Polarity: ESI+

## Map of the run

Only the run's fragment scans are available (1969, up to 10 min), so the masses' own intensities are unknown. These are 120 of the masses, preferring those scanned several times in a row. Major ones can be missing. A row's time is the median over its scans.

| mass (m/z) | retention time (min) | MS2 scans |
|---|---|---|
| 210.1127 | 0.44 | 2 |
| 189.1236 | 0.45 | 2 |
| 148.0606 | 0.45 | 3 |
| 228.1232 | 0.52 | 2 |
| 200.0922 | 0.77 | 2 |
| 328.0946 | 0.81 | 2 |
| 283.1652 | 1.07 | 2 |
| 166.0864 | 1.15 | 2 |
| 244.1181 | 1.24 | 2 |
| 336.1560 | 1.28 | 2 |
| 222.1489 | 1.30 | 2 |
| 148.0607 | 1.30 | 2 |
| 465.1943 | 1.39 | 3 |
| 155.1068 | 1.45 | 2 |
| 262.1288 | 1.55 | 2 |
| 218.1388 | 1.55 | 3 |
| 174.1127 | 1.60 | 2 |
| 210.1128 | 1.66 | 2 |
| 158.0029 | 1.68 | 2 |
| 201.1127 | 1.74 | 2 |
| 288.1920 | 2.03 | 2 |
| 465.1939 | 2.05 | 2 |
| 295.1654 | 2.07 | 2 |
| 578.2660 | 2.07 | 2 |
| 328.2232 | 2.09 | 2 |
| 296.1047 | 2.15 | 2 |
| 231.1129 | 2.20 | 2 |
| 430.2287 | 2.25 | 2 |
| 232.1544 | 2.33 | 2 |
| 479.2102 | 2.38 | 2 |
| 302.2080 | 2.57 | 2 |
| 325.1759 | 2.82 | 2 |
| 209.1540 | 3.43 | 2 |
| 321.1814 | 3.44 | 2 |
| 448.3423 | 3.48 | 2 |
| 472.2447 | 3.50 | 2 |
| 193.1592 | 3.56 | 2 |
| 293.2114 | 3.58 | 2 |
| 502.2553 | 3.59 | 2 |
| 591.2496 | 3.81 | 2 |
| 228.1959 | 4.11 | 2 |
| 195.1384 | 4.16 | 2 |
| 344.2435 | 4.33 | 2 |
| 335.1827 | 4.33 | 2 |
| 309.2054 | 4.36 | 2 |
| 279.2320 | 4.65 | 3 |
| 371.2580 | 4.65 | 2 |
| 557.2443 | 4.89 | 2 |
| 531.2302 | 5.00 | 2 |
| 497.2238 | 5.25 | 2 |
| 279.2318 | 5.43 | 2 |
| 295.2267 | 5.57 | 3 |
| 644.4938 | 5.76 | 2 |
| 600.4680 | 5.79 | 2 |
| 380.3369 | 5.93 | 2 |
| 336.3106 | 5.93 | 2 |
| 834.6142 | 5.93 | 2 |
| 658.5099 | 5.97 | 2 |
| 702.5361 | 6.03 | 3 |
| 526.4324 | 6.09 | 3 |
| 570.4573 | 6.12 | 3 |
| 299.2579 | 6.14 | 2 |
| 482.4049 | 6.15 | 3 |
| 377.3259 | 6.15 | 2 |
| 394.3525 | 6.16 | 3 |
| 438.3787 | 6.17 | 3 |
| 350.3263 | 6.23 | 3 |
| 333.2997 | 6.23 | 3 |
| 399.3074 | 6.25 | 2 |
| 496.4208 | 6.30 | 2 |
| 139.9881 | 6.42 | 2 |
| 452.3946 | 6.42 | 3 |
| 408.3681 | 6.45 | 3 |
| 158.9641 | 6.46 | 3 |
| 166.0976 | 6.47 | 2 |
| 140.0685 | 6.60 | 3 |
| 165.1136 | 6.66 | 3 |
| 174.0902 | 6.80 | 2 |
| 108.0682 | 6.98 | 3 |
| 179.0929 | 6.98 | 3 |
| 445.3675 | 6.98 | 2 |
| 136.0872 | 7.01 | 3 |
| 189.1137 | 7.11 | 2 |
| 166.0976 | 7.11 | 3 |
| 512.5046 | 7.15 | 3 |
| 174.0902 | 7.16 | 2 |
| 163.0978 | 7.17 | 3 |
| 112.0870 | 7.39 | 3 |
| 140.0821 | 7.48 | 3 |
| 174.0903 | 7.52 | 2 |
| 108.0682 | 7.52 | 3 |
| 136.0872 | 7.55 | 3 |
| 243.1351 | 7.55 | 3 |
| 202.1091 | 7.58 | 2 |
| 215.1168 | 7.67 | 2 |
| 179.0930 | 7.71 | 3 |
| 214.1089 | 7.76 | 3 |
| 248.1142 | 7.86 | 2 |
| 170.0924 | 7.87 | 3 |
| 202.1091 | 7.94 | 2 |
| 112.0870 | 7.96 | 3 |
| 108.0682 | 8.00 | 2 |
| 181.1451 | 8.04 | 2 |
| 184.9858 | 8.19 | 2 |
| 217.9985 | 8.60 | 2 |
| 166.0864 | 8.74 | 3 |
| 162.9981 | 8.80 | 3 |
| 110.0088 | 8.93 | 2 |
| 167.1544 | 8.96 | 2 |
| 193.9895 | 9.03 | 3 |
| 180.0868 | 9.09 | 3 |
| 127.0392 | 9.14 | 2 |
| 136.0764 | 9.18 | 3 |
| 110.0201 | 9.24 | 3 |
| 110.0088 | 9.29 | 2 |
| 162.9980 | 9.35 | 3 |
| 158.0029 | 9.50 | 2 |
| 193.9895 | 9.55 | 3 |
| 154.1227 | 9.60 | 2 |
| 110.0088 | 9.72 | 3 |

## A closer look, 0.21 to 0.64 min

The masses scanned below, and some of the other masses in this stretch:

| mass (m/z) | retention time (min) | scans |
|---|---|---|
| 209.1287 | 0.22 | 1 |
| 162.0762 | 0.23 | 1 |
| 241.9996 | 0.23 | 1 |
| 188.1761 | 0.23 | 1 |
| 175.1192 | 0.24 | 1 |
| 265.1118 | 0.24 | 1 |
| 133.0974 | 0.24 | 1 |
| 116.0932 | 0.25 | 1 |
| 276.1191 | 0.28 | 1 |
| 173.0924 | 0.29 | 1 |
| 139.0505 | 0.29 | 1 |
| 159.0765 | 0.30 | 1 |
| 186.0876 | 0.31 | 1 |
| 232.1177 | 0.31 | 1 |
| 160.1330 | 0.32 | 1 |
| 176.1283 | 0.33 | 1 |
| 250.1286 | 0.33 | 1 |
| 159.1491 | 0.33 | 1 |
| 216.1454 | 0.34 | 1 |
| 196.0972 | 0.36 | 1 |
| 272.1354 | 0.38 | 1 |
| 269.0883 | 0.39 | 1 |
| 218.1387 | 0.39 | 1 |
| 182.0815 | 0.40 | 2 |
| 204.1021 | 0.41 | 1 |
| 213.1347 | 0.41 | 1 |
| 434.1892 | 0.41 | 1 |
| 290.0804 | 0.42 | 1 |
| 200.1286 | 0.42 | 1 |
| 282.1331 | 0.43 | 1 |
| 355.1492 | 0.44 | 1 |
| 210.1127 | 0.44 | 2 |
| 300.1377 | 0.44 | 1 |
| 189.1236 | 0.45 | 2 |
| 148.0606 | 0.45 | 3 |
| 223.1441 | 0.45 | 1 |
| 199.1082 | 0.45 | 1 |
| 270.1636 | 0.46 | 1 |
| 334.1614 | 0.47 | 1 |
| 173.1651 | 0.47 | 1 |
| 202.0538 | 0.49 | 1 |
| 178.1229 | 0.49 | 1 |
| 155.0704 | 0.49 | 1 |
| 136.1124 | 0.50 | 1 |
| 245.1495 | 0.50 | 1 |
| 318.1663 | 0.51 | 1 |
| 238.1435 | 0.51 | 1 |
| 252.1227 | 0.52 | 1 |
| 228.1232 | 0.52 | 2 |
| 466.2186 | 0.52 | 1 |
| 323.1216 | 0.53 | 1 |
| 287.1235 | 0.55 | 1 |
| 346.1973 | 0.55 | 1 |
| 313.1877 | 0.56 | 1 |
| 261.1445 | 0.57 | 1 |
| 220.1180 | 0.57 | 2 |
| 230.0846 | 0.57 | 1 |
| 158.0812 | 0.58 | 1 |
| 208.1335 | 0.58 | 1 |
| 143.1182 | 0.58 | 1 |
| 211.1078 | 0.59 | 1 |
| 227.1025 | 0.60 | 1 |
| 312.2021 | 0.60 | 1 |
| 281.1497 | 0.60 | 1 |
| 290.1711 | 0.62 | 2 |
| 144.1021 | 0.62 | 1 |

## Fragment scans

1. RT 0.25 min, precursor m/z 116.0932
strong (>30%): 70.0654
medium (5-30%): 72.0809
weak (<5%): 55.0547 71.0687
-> Low-mass fragments fit 72.0809 C4H10N+, 70.0654 C4H8N+. Possible markers: 70.0654 (proline immonium).

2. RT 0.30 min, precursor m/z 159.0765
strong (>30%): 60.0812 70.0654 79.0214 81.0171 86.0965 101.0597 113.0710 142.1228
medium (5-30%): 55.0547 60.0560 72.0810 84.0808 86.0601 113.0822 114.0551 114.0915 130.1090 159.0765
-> Likely formula C6H10N2O3 ([M+H]+, ion C6H11N2O3+). Estimated probability 0.82.
Assigned peaks:
159.0765 = C6H11N2O3+ (precursor)
114.0551 = C5H8NO2+ (loss of CH3NO)
113.0710 = C5H9N2O+ (loss of CH2O2)
101.0597 = C5H9O2+ (loss of CH2N2O)
86.0601 = C4H8NO+ (loss of C2H3NO2)
84.0808 = C5H10N+ (loss of CHNO3)
72.0810 = C4H10N+ (loss of C2HNO3)
70.0654 = C4H8N+ (loss of C2H3NO3)
60.0812 = C3H10N+ (loss of C3HNO3)
55.0547 = C4H7+

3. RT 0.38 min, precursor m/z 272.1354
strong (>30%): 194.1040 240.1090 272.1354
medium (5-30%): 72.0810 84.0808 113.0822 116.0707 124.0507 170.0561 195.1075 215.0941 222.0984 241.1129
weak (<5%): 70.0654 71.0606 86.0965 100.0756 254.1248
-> Likely formula C10H17N5O4 ([M+H]+, ion C10H18N5O4+). Estimated probability 0.77.
Assigned peaks:
272.1354 = C10H18N5O4+ (precursor)
240.1090 = C9H14N5O3+ (loss of CH4O)
222.0984 = C9H12N5O2+
194.1040 = C8H12N5O+ (loss of C2H6O3)
170.0561 = C6H8N3O3+
124.0507 = C5H6N3O+
116.0707 = C5H10NO2+
113.0822 = C4H9N4+
100.0756 = C5H10NO+
84.0808 = C5H10N+
72.0810 = C4H10N+
71.0606 = C3H7N2+
70.0654 = C4H8N+

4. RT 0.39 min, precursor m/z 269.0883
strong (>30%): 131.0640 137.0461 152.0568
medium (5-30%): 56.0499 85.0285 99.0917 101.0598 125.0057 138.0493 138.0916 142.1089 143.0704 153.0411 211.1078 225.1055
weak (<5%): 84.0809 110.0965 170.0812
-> Likely formula C10H12N4O5 ([M+H]+, ion C10H13N4O5+). Estimated probability 0.81.
Assigned peaks:
170.0812 = C8H12NO3+ (loss of C2HN3O2)
153.0411 = C5H5N4O2+
143.0704 = C7H11O3+
138.0916 = C8H12NO+
137.0461 = C5H5N4O+
110.0965 = C7H12N+
101.0598 = C5H9O2+
85.0285 = C4H5O2+
84.0809 = C5H10N+
56.0499 = C3H6N+
Candidates for C10H12N4O5 [M+H]+, with the chance of each:
Inosine, O=c1nc[nH]c2c1ncn2C1OC(CO)C(O)C1O, p=26%
Allopurinol riboside, OCC1OC(n2ncc3c(O)ncnc32)C(O)C1O, p=14%
not listed, p=60%

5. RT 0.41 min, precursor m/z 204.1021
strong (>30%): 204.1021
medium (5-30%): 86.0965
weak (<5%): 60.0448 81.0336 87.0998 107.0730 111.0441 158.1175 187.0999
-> Best ion formula, uncertain: C12H14NO2+.

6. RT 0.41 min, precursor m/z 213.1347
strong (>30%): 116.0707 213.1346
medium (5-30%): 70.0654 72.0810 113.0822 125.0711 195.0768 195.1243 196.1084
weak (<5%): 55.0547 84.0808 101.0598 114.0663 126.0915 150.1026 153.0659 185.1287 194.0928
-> Likely formula C9H16N4O2 ([M+H]+, ion C9H17N4O2+). Estimated probability 0.85.
Assigned peaks:
213.1346 = C9H17N4O2+ (precursor)
196.1084 = C9H14N3O2+ (loss of NH3)
195.1243 = C9H15N4O+ (loss of H2O)
153.0659 = C7H9N2O2+ (loss of C2H8N2)
150.1026 = C8H12N3+ (loss of CH5NO2)
126.0915 = C7H12NO+ (loss of C2H5N3O)
125.0711 = C6H9N2O+ (loss of C3H8N2O)
116.0707 = C5H10NO2+ (loss of C4H7N3)
114.0663 = C4H8N3O+ (loss of C5H9NO)
113.0822 = C4H9N4+
101.0598 = C5H9O2+
84.0808 = C5H10N+
72.0810 = C4H10N+
70.0654 = C4H8N+
55.0547 = C4H7+

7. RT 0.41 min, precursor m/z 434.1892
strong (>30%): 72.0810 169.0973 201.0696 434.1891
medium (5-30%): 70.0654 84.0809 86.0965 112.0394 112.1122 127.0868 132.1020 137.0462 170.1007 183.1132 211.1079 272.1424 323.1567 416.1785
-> Likely formula C17H31N5O4S2 ([M+H]+, ion C17H32N5O4S2+). Estimated probability 0.83. Class: Carboxylic acids and derivatives.
Assigned peaks:
434.1891 = C17H32N5O4S2+ (precursor)
416.1785 = C17H30N5O3S2+ (loss of H2O)
323.1567 = C12H27N4O2S2+
272.1424 = C12H22N3O2S+
211.1079 = C10H15N2O3+
183.1132 = C9H15N2O2+
169.0973 = C8H13N2O2+
132.1020 = C6H14NO2+
127.0868 = C6H11N2O+
112.1122 = C7H14N+
112.0394 = C5H6NO2+
86.0965 = C5H12N+
84.0809 = C5H10N+
72.0810 = C4H10N+
70.0654 = C4H8N+

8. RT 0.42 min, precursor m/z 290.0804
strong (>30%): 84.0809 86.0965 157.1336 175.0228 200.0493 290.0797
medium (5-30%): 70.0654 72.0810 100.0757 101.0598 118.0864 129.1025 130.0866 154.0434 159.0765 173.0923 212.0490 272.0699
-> Candidate ion formulas, none certain: C10H16N3O5S+, score 0.74; C18H12NO3+, score 0.26. If right, neutral C10H15N3O5S, [M+H]+. If C10H16N3O5S+: fragments: 272.0699 C10H14N3O4S+, 212.0490 C8H10N3O2S+, 200.0493 C7H10N3O2S+, 173.0923 C7H13N2O3+, 159.0765 C6H11N2O3+, 154.0434 C6H8N3S+, 130.0866 C6H12NO2+, 129.1025 C6H13N2O+, 118.0864 C5H12NO2+, 101.0598 C5H9O2+, 100.0757 C5H10NO+, 86.0965 C5H12N+, 84.0809 C5H10N+, 72.0810 C4H10N+, 70.0654 C4H8N+. Mass differences fit H2O to 272.0699.

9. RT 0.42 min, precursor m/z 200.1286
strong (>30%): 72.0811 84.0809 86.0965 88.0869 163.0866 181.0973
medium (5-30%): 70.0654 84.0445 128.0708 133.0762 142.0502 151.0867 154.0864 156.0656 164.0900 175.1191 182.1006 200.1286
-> Best ion formula, uncertain: C10H18NO3+.

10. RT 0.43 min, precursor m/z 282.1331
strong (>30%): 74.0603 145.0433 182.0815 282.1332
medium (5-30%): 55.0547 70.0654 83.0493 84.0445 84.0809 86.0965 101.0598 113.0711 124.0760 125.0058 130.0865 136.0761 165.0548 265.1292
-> Likely formula C14H19NO5 ([M+H]+, ion C14H20NO5+). Estimated probability 0.77. Class: Carboxylic acids and derivatives. This scan alone may not settle the call.
Assigned peaks:
282.1332 = C14H20NO5+ (precursor)
182.0815 = C9H12NO3+
165.0548 = C9H9O3+
136.0761 = C8H10NO+
130.0865 = C6H12NO2+
124.0760 = C7H10NO+
101.0598 = C5H9O2+
86.0965 = C5H12N+
84.0809 = C5H10N+
84.0445 = C4H6NO+
83.0493 = C5H7O+
74.0603 = C3H8NO+
70.0654 = C4H8N+
55.0547 = C4H7+
Candidates for C14H19NO5 [M+H]+, with the chance of each:
CC(C)C(NC(Cc1ccc(O)cc1)C(=O)O)C(=O)O, p=8%
O=C(CCCCO)NC(Cc1ccc(O)cc1)C(=O)O (in silico), p=4%
not listed, p=88%

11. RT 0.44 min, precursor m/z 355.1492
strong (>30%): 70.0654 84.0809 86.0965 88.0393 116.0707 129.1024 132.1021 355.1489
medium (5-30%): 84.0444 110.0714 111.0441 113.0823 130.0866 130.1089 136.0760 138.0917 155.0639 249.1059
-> Candidate ion formulas, none certain: C10H24N6O6P+, score 0.55. If right, neutral C10H23N6O6P, [M+H]+. If C10H24N6O6P+: peaks explained: 132.1021 C6H14NO2+, 130.0866 C6H12NO2+, 129.1024 C6H13N2O+, 116.0707 C5H10NO2+, 113.0823 C4H9N4+, 111.0441 C6H7O2+, 110.0714 C5H8N3+, 88.0393 C3H6NO2+, 86.0965 C5H12N+, 84.0809 C5H10N+, 84.0444 C4H6NO+, 70.0654 C4H8N+.

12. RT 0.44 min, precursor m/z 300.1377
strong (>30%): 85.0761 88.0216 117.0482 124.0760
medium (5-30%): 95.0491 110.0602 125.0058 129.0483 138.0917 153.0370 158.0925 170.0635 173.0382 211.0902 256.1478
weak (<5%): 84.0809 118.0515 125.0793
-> Likely formula C13H21N3O3S ([M+H]+, ion C13H22N3O3S+). Estimated probability 0.86.
Assigned peaks:
256.1478 = C12H22N3OS+ (loss of CO2)
211.0902 = C10H15N2OS+ (loss of C3H7NO2)
173.0382 = C6H9N2O2S+
170.0635 = C8H12NOS+
158.0925 = C6H12N3O2+
153.0370 = C8H9OS+
138.0917 = C8H12NO+
129.0483 = C5H9N2S+
125.0058 = C6H5OS+
124.0760 = C7H10NO+
117.0482 = C4H9N2S+
110.0602 = C6H8NO+
95.0491 = C6H7O+
88.0216 = C3H6NS+
85.0761 = C4H9N2+
84.0809 = C5H10N+

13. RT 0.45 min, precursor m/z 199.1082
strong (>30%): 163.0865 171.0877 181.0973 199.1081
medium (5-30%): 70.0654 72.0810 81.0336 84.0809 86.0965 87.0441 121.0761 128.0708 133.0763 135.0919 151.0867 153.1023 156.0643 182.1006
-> Likely formula C9H14N2O3 ([M+H]+, ion C9H15N2O3+). Estimated probability 0.89.
Assigned peaks:
199.1081 = C9H15N2O3+ (precursor)
181.0973 = C9H13N2O2+ (loss of H2O)
163.0865 = C9H11N2O+ (loss of 2 H2O)
153.1023 = C8H13N2O+ (loss of CH2O2)
151.0867 = C8H11N2O+ (loss of CH4O2)
135.0919 = C8H11N2+ (loss of CH2O2 + H2O)
133.0763 = C8H9N2+
128.0708 = C6H10NO2+ (loss of C3H5NO)
121.0761 = C7H9N2+ (loss of C2H6O3)
87.0441 = C4H7O2+
86.0965 = C5H12N+
84.0809 = C5H10N+
81.0336 = C5H5O+
72.0810 = C4H10N+
70.0654 = C4H8N+
Candidates for C9H14N2O3 [M+H]+, with the chance of each:
2-Methyl-3-(2',3',4'-trihydroxybutyl)pyrazine, Cc1nccnc1CC(O)C(O)CO, p=8%
4-(6-methylpyrazin-2-yl)butane-1,2,3-triol, Cc1cncc(CC(O)C(O)CO)n1, p=4%
not listed, p=88%

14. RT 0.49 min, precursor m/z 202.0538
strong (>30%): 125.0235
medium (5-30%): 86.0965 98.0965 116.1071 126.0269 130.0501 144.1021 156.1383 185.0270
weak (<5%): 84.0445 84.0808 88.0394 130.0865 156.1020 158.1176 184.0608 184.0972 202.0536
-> Candidate ion formulas, none certain: C8H12NO3S+, score 0.34. Low-mass fragments fit 130.0501 C5H8NO3+, 125.0235 C6H5O3+, 98.0965 C6H12N+.

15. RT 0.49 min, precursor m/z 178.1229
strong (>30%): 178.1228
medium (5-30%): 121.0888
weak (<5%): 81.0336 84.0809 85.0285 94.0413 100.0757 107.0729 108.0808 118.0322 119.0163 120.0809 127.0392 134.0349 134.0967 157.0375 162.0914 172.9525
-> Likely formula C11H15NO ([M+H]+, ion C11H16NO+). Estimated probability 0.84.
Assigned peaks:
178.1228 = C11H16NO+ (precursor)
162.0914 = C10H12NO+ (loss of CH4)
134.0967 = C9H12N+ (loss of C2H4O)
121.0888 = C8H11N+•
120.0809 = C8H10N+ (loss of C3H6O)
108.0808 = C7H10N+ (loss of C4H6O)
107.0729 = C7H9N+•
100.0757 = C5H10NO+ (loss of C6H6)
94.0413 = C6H6O+•
84.0809 = C5H10N+ (loss of C6H6O)
81.0336 = C5H5O+ (loss of C6H11N)

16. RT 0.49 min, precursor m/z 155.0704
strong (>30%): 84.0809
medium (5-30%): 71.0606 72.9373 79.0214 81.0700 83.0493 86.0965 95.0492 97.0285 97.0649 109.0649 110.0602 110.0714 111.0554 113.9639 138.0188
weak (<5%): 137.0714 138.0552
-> Mass differences fit C2H4O2 to 95.0492. Low-mass fragments fit 111.0554 C5H7N2O+, 110.0714 C5H8N3+, 110.0602 C6H8NO+, 109.0649 C7H9O+, 97.0649 C6H9O+, 97.0285 C5H5O2+, 95.0492 C6H7O+, 83.0493 C5H7O+, 81.0700 C6H9+.

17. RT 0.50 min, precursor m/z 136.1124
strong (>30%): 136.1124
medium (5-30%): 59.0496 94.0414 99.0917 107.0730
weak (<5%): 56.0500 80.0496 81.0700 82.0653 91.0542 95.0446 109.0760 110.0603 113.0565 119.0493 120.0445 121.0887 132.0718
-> Composition C9H14N+; not identified further. This scan alone may not settle the call.

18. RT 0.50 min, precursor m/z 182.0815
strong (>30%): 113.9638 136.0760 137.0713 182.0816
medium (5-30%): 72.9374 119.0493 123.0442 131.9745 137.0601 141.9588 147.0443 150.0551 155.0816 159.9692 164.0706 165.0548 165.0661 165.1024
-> Appears at about the same time as scan 13, and the two masses fit one molecule, C9H14N2O3, as [M+H]+ there and [M+H-NH3]+ here. The ion is then C9H12NO3+.

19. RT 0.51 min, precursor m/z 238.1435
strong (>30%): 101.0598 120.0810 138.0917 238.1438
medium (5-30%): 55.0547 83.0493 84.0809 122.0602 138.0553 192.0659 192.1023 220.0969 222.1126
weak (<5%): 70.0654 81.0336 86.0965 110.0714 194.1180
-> Likely formula C13H19NO3 ([M+H]+, ion C13H20NO3+). Estimated probability 0.74.
Assigned peaks:
238.1438 = C13H20NO3+ (precursor)
222.1126 = C12H16NO3+ (loss of CH4)
194.1180 = C11H16NO2+ (loss of C2H4O)
192.1023 = C11H14NO2+ (loss of C2H6O)
138.0917 = C8H12NO+
138.0553 = C7H8NO2+
122.0602 = C7H8NO+
120.0810 = C8H10N+
101.0598 = C5H9O2+
86.0965 = C5H12N+
84.0809 = C5H10N+
83.0493 = C5H7O+
81.0336 = C5H5O+
70.0654 = C4H8N+
55.0547 = C4H7+

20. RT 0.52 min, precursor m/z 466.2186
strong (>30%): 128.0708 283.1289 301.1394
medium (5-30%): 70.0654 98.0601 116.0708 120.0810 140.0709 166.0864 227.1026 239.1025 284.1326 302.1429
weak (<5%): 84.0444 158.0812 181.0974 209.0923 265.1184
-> Low-mass fragments fit 140.0709 C7H10NO2+, 128.0708 C6H10NO2+, 120.0810 C8H10N+, 116.0708 C5H10NO2+, 98.0601 C5H8NO+, 70.0654 C4H8N+.

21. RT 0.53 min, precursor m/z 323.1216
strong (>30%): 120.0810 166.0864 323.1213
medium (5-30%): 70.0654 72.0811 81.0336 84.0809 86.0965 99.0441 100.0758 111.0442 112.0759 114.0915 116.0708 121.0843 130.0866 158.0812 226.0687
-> Best ion formula, uncertain: C13H20N2NaO6+. Another ion of the same compound would help confirm this. Estimated probability 0.78.
Assigned peaks:
323.1213 = C13H20N2NaO6+ (precursor)
226.0687 = C8H13NNaO5+ (loss of C5H7NO)
166.0864 = C9H12NO2+
158.0812 = C7H12NO3+
130.0866 = C6H12NO2+
120.0810 = C8H10N+
116.0708 = C5H10NO2+
114.0915 = C6H12NO+
112.0759 = C6H10NO+
111.0442 = C6H7O2+
100.0758 = C5H10NO+
99.0441 = C5H7O2+
86.0965 = C5H12N+
84.0809 = C5H10N+
81.0336 = C5H5O+
72.0811 = C4H10N+
70.0654 = C4H8N+

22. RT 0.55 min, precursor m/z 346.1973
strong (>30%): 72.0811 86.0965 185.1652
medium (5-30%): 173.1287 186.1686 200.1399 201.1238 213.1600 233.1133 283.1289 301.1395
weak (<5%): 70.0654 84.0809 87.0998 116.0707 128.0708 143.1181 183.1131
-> Likely formula C15H27N3O6 ([M+H]+, ion C15H28N3O6+). Estimated probability 0.95. Class: Polypeptides.
Assigned peaks:
301.1395 = C13H21N2O6+ (loss of C2H7N)
283.1289 = C13H19N2O5+
233.1133 = C9H17N2O5+
213.1600 = C11H21N2O2+
201.1238 = C9H17N2O3+
200.1399 = C9H18N3O2+
185.1652 = C10H21N2O+
183.1131 = C9H15N2O2+
173.1287 = C8H17N2O2+
143.1181 = C7H15N2O+
116.0707 = C5H10NO2+
86.0965 = C5H12N+
72.0811 = C4H10N+
Candidates for C15H27N3O6 [M+H]+, with the chance of each:
Val-Leu-Asp, CC(C)CC(NC(=O)C(N)C(C)C)C(=O)NC(CC(=O)O)C(=O)O, p=11%
Val-Ile-Asp, CCC(C)C(NC(=O)C(N)C(C)C)C(=O)NC(CC(=O)O)C(=O)O, p=5%
Leu-Val-Asp, CC(C)CC(N)C(=O)NC(C(=O)NC(CC(=O)O)C(=O)O)C(C)C, p=3%
not listed, p=81%

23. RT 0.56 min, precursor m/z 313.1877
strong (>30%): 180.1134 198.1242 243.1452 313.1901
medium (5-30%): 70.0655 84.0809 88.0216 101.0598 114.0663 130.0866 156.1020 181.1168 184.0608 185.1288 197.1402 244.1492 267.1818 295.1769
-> Candidate ion formulas, none certain: C14H25N4O4+, score 0.70. If right, neutral C14H24N4O4, [M+H]+. If C14H25N4O4+: assigned product ions: 295.1769 C14H23N4O3+, 267.1818 C13H23N4O2+, 243.1452 C10H19N4O3+, 198.1242 C9H16N3O2+, 197.1402 C9H17N4O+, 185.1288 C9H17N2O2+, 184.0608 C8H10NO4+, 180.1134 C9H14N3O+, 156.1020 C8H14NO2+, 130.0866 C6H12NO2+, 114.0663 C4H8N3O+, 101.0598 C5H9O2+, 84.0809 C5H10N+, 70.0655 C4H8N+. Mass differences fit CH2O2 to 267.1818.

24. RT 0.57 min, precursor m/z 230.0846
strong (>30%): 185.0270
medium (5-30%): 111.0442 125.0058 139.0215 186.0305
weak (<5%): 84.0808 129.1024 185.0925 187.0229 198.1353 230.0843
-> Best ion formula, uncertain: C10H16NO3S+. Estimated probability 0.55.
Assigned peaks:
230.0843 = C10H16NO3S+ (precursor)
185.0270 = C8H9O3S+ (loss of C2H7N)
139.0215 = C7H7OS+ (loss of C3H9NO2)
125.0058 = C6H5OS+
111.0442 = C6H7O2+

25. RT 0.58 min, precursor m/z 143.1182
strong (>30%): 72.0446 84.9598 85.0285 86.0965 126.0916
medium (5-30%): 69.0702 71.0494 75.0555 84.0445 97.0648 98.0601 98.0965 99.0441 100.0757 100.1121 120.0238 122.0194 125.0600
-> Best ion formula, uncertain: C7H15N2O+. Estimated probability 0.81.
Assigned peaks:
126.0916 = C7H12NO+ (loss of NH3)
100.1121 = C6H14N+ (loss of HNCO)
100.0757 = C5H10NO+ (loss of C2H5N)
98.0965 = C6H12N+ (loss of CH3NO)
98.0601 = C5H8NO+ (loss of C2H7N)
97.0648 = C6H9O+ (loss of CH6N2)
86.0965 = C5H12N+ (loss of C2H3NO)
84.0445 = C4H6NO+ (loss of C3H9N)
75.0555 = C2H7N2O+ (loss of C5H8)
72.0446 = C3H6NO+ (loss of C4H9N)
71.0494 = C4H7O+ (loss of C3H8N2)
69.0702 = C5H9+ (loss of C2H6N2O)

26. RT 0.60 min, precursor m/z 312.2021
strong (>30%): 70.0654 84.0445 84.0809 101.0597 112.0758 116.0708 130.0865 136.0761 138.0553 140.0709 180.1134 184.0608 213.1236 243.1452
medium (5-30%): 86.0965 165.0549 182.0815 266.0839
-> Candidate ion formulas, none certain: C13H30NO7+, score 0.12. Low-mass fragments fit 112.0758 C6H10NO+, 101.0597 C5H9O2+, 86.0965 C5H12N+, 84.0809 C5H10N+, 84.0445 C4H6NO+, 70.0654 C4H8N+. Possible markers: 86.0965 (leucine or isoleucine immonium), 84.0809 (lysine or pipecolate immonium), 84.0445 (glutamate or glutamine fragment).

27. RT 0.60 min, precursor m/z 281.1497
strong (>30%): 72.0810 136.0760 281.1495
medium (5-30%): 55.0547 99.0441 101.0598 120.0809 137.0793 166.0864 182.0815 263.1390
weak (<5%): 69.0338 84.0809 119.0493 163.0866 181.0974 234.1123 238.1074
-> [M+H]+ of C14H20N2O4; a weak lead is Val-Tyr, CC(C)C(N)C(=O)NC(Cc1ccc(O)cc1)C(=O)O or something close to it. Estimated probability 0.67. Class: Carboxylic acids and derivatives.
Assigned peaks:
281.1495 = C14H21N2O4+ (precursor)
263.1390 = C14H19N2O3+ (loss of H2O)
182.0815 = C9H12NO3+ (loss of C5H9NO)
166.0864 = C9H12NO2+
163.0866 = C9H11N2O+
136.0760 = C8H10NO+
120.0809 = C8H10N+
101.0598 = C5H9O2+
99.0441 = C5H7O2+
72.0810 = C4H10N+
55.0547 = C4H7+
Candidates for C14H20N2O4 [M+H]+, with the chance of each:
Val-Tyr, CC(C)C(N)C(=O)NC(Cc1ccc(O)cc1)C(=O)O, p=22%
Tyrosyl-Valine, CC(C)C(NC(=O)C(N)Cc1ccc(O)cc1)C(=O)O, p=5%
not listed, p=73%

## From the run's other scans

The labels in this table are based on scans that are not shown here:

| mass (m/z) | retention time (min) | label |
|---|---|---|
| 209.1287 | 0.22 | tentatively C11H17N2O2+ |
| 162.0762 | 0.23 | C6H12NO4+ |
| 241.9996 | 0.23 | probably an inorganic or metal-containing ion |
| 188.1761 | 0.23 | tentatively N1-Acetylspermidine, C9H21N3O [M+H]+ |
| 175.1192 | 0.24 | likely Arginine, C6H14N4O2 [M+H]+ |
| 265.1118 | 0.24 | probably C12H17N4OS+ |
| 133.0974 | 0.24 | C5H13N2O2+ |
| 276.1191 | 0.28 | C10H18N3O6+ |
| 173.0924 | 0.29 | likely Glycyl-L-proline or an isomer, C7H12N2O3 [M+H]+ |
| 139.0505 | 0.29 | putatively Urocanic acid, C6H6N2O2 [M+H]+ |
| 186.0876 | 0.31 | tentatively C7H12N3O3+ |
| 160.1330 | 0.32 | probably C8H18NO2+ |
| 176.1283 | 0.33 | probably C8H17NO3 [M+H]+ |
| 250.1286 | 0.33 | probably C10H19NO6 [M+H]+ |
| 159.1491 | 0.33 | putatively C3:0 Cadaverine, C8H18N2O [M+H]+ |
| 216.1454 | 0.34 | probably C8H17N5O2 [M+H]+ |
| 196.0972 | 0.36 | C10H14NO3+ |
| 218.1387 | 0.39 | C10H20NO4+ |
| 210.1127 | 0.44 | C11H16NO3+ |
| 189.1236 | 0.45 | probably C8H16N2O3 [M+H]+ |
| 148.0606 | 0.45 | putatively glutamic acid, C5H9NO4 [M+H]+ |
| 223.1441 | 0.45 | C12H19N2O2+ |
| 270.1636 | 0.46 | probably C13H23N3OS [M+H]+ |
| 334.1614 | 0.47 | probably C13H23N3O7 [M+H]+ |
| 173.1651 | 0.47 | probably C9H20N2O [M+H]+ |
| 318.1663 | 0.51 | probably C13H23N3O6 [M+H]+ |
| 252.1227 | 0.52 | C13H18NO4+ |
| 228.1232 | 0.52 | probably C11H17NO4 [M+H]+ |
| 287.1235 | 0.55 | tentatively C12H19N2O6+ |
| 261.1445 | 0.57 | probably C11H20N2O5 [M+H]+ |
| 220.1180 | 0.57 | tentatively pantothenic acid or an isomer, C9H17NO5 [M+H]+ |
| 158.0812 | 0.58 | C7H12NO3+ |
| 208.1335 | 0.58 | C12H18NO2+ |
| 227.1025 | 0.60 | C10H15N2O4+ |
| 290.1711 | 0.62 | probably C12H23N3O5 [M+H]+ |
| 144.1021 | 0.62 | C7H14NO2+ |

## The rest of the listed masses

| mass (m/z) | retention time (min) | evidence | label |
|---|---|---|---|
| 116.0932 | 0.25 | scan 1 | unassigned |
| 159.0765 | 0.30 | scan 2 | probably C6H10N2O3 [M+H]+ |
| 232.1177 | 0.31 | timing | probably [M+H-H2O]+ of the molecule that gives 250.1286 (C10H19NO6) |
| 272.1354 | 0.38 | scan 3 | probably C10H17N5O4 [M+H]+ |
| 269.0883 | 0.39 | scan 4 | probably C10H12N4O5 [M+H]+ |
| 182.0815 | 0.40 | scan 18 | probably C9H11NO3 [M+H]+ (the spectrum may be mixed) |
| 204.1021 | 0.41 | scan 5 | tentatively C12H14NO2+ |
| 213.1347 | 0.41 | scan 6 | probably C9H16N4O2 [M+H]+ |
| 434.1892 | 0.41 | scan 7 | probably C17H31N5O4S2 [M+H]+ |
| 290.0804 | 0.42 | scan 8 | unassigned |
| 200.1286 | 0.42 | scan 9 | tentatively C10H18NO3+ |
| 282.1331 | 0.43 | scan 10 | probably C14H19NO5 [M+H]+ |
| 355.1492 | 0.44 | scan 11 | unassigned |
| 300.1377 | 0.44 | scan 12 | probably C13H21N3O3S [M+H]+ |
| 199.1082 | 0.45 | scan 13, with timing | probably [M+NH4]+ of the molecule that gives 182.0815 (C9H11NO3) |
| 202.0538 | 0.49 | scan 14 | unassigned |
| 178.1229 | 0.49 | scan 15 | probably C11H15NO [M+H]+ |
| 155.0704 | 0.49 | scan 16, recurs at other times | unassigned (perhaps background, or a peak's tail) |
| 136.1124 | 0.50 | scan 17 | probably C9H14N+ |
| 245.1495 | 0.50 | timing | probably [M+NH4]+ of the molecule that gives 228.1232 (C11H17NO4) |
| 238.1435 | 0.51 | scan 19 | probably C13H19NO3 [M+H]+ |
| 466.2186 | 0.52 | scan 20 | unassigned |
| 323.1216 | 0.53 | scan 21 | tentatively C13H20N2NaO6+ |
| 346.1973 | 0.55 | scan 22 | probably C15H27N3O6 [M+H]+ |
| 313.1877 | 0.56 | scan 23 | unassigned |
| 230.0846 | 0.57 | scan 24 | tentatively C10H16NO3S+ |
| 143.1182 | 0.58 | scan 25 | tentatively C7H15N2O+ |
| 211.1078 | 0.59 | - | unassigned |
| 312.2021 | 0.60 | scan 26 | unassigned |
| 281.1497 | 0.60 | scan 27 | tentatively Val-Tyr or an isomer, C14H20N2O4 [M+H]+ |

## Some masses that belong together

- At 0.33 min, 2 masses probably come from one molecule, C10H19NO6: 250.1286 [M+H]+ and 232.1177 [M+H-H2O]+.
- At 0.40 min, 2 masses probably come from one molecule, C9H11NO3: 182.0815 [M+H]+ and 199.1082 [M+NH4]+.
- At 0.52 min, 2 masses probably come from one molecule, C11H17NO4: 228.1232 [M+H]+ and 245.1495 [M+NH4]+.